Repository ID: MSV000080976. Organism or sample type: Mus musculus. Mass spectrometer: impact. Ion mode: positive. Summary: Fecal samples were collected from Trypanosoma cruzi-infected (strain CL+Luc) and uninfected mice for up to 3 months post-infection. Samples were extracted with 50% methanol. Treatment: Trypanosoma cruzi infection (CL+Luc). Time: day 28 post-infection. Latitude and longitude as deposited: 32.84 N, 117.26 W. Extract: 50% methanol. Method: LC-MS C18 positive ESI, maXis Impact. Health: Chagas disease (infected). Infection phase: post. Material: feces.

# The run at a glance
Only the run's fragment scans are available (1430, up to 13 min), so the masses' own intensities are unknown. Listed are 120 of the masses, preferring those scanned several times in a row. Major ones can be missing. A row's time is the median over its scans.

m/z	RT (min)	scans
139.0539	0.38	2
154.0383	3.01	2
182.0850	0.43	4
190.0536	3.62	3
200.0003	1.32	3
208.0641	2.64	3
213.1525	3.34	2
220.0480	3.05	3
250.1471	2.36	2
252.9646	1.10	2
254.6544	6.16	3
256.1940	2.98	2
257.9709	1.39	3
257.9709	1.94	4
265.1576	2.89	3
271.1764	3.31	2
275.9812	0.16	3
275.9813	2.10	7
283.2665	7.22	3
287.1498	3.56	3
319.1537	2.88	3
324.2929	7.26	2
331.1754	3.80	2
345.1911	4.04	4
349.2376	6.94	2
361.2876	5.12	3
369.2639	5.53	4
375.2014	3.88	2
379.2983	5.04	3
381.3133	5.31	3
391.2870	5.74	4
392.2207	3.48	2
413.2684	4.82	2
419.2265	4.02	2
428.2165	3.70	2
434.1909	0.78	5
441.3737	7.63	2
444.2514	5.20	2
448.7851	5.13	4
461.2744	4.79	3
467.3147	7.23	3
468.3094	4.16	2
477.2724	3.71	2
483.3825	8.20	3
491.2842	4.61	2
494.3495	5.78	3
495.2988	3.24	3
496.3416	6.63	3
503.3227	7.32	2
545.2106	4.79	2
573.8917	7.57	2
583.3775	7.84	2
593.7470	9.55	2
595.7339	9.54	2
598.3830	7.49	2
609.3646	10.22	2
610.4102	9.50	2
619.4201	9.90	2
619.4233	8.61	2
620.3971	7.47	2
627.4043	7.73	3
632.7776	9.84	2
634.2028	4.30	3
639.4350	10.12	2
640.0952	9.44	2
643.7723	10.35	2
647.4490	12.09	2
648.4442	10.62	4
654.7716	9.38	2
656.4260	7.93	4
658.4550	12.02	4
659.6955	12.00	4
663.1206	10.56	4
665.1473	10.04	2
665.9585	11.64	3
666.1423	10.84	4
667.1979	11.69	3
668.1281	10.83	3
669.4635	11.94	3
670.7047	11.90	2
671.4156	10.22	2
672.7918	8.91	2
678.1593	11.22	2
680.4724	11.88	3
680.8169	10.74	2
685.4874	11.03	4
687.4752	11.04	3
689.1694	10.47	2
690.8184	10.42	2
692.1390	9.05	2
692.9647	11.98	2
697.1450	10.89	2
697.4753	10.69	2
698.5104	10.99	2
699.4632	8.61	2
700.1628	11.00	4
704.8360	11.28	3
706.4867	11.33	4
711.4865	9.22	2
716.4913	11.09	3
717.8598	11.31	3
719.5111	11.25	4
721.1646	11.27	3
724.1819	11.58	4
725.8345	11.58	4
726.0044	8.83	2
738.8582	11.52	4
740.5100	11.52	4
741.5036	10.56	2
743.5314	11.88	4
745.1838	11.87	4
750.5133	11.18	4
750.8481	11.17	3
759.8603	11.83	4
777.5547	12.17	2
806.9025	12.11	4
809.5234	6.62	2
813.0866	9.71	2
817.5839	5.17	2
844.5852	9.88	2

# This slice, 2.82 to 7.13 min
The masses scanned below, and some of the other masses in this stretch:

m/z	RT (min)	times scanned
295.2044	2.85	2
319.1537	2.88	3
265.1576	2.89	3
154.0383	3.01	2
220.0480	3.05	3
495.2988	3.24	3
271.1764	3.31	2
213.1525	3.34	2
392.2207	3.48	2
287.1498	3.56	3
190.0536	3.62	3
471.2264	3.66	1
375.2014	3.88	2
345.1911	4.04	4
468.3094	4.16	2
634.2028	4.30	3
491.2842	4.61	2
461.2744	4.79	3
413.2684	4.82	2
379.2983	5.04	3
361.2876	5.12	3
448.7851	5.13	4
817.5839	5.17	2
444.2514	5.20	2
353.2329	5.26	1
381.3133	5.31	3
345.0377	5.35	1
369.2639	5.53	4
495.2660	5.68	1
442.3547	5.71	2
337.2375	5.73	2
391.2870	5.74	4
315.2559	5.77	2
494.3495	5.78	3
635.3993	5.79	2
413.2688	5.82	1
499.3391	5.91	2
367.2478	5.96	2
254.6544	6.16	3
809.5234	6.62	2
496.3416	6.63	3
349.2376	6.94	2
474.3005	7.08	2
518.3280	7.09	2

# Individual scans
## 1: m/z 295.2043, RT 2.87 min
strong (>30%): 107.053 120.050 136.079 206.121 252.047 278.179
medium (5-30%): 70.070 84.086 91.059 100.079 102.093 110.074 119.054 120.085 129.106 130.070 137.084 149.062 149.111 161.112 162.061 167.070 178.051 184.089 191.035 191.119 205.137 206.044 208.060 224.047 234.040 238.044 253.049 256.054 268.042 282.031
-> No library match. No confident formula. Losses from the precursor: NH3 to 278.179.

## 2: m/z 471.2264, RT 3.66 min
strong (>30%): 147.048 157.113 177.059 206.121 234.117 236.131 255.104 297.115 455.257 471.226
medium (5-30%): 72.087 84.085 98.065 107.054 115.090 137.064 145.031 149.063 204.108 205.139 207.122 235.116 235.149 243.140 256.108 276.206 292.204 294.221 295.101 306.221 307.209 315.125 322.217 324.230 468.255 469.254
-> Fragment formulas: 297.115 C18H17O4+, 255.104 C16H15O3+. C24H31N4O6+; most likely C24H30N4O6 as [M+H]+. No structure assigned. (p = 0.90).
Candidates for C24H30N4O6 [M+H]+, with the chance of each:
Cc1oc2c(C)c3oc(=O)c(CCC(=O)NC(CCCNC(=N)N)C(=O)O)c(C)c3cc2c1C (in silico) 0.22
not listed 0.78

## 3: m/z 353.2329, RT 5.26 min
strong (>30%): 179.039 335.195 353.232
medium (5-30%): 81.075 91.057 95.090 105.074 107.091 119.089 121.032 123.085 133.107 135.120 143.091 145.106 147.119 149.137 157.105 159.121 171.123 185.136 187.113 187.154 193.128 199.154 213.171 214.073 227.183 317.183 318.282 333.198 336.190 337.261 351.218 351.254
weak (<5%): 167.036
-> Best ion formula, uncertain: C20H33O5+. This scan alone may not settle the call. Much of the strong signal is not assigned to this ion.

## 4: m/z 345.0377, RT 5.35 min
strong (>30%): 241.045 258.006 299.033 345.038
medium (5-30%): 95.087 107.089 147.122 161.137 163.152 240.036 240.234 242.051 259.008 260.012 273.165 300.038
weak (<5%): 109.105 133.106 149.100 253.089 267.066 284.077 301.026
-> Fragment formulas: 299.033 C15H11N2OS2+, 258.006 C13H8NOS2+, 241.045 C13H9N2OS+. C16H13N2O3S2+; most likely C16H12N2O3S2 as [M+H]+. No structure assigned. (p = 0.79).
Candidates for C16H12N2O3S2 [M+H]+, with the chance of each:
COc1ccc2c(ccc3nc(C4=NC(C(=O)O)CS4)sc32)c1 (in silico) 0.09
O=C(O)C1CSC(C2=NC3=CC(C=c4cc(O)ccc4=C3)S2)=N1 0.03
not listed 0.88

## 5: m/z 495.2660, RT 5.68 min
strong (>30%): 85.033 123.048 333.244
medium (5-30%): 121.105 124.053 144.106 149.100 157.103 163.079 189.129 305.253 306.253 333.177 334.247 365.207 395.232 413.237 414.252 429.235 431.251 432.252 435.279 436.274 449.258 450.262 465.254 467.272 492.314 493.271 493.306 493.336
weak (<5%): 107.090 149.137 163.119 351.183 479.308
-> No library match. No confident formula. Losses from the precursor: CO to 467.272, CH2O to 465.254, CH2O2 + H2O to 431.251.

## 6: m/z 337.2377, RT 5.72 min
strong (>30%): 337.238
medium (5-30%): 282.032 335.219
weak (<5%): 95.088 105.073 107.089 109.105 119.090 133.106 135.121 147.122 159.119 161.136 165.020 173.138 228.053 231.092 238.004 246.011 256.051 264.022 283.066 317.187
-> Best ion formula, uncertain: C20H33O4+. This scan alone may not settle the call.

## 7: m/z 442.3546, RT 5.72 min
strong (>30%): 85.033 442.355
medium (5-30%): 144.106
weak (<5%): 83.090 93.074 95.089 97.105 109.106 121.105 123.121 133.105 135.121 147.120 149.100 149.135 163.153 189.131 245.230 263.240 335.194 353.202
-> Best ion formula, uncertain: C25H48NO5+.

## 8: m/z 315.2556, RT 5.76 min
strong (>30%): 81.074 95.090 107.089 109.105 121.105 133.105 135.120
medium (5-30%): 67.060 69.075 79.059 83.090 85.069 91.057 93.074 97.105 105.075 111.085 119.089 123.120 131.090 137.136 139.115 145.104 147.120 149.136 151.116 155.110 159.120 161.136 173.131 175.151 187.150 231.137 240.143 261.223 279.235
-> Fragment formulas: 279.235 C18H31O2+, 261.223 C18H29O+. C18H35O4+; most likely C18H34O4 as [M+H]+. No structure assigned. Much of the strong signal is not assigned to this ion.

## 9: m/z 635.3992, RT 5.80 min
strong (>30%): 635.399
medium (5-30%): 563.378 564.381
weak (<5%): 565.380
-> C30H60NaO12+; most likely C30H60O12 as [M+Na]+. No structure assigned. Another ion of the same compound would help confirm this. (p = 0.74)

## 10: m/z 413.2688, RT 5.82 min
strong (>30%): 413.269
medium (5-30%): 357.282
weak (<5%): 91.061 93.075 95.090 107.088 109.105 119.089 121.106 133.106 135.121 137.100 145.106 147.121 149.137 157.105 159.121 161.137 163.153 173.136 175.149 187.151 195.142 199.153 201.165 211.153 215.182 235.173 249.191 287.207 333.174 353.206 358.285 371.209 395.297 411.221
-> Assigned product ions: 215.182 C16H23+, 201.165 C15H21+. C24H38NaO4+; most likely C24H38O4 as [M+Na]+. No structure assigned.

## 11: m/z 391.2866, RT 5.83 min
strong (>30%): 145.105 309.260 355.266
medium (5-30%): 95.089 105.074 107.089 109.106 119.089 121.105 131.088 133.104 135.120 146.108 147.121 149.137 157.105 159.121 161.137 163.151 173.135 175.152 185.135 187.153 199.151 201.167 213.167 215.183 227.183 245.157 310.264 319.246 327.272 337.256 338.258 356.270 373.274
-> Comes out with scan 10, and together they fit one molecule, C24H38O4, as [M+Na]+ there and [M+H]+ here. So this ion is probably C24H39O4+.

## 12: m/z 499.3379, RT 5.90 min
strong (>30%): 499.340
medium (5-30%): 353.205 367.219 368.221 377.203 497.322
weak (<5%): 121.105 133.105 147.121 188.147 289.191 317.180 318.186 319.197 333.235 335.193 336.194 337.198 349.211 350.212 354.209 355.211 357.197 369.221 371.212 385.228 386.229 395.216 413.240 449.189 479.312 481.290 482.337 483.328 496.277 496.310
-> Best ion formula, uncertain: C29H48NaO5+. This scan alone may not settle the call.

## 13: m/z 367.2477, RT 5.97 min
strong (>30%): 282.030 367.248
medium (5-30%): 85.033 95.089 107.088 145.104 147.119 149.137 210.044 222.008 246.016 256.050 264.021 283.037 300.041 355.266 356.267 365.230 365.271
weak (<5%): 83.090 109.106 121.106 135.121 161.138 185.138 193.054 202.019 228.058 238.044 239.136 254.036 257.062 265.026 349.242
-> Best ion formula, uncertain: C21H35O5+. This scan alone may not settle the call.

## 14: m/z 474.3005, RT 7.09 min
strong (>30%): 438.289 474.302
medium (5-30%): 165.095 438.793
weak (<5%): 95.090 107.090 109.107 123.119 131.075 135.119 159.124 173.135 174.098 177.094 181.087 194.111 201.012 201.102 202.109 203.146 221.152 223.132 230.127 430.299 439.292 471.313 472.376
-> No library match. No confident formula.

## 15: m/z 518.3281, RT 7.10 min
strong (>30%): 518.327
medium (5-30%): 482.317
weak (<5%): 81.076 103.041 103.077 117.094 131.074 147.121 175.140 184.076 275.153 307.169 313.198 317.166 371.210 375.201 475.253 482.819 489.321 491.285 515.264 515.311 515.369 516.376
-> Best ion formula, uncertain: C26H49NO7P+. This scan alone may not settle the call.

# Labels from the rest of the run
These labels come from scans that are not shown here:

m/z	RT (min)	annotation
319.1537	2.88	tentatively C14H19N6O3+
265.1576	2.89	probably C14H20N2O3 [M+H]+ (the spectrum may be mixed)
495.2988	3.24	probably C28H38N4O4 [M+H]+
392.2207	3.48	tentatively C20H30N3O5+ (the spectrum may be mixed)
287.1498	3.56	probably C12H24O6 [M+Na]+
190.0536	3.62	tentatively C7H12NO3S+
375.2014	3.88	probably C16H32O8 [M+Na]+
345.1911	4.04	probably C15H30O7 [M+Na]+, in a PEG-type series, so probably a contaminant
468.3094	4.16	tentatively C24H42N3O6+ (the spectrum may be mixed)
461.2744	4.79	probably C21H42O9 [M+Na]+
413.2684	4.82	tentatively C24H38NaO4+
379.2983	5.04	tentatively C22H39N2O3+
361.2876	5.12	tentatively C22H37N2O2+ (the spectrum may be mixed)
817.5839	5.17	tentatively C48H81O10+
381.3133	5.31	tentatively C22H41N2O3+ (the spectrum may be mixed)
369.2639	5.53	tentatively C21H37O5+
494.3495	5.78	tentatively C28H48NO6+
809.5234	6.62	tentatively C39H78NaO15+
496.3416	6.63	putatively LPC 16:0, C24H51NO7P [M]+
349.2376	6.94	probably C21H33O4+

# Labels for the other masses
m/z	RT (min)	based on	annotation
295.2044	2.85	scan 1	unknown
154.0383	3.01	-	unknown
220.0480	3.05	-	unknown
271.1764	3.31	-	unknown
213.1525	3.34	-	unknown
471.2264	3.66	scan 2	probably C24H30N4O6 [M+H]+
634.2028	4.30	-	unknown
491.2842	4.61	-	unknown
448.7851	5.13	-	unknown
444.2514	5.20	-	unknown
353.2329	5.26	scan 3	tentatively C20H33O5+ (the spectrum may be mixed)
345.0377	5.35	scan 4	probably C16H12N2O3S2 [M+H]+
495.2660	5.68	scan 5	unknown
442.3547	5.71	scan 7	tentatively C25H48NO5+
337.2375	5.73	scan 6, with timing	tentatively C20H33O4+, though it may just be [M+Na]+ of the molecule that gives 315.2559 (C18H34O4)
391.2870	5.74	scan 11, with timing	probably [M+H]+ of the molecule that gives 413.2688 (C24H38O4)
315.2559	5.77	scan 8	probably C18H34O4 [M+H]+ (the spectrum may be mixed)
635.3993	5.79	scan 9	probably C30H60O12 [M+Na]+
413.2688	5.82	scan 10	probably C24H38O4 [M+Na]+
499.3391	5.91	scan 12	tentatively C29H48NaO5+
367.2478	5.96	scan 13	tentatively C21H35O5+
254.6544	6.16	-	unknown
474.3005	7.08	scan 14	unknown
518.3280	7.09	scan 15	tentatively C26H49NO7P+

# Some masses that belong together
- At 5.82 min, 2 masses probably come from one molecule, C24H38O4: 413.2688 [M+Na]+ and 391.2870 [M+H]+.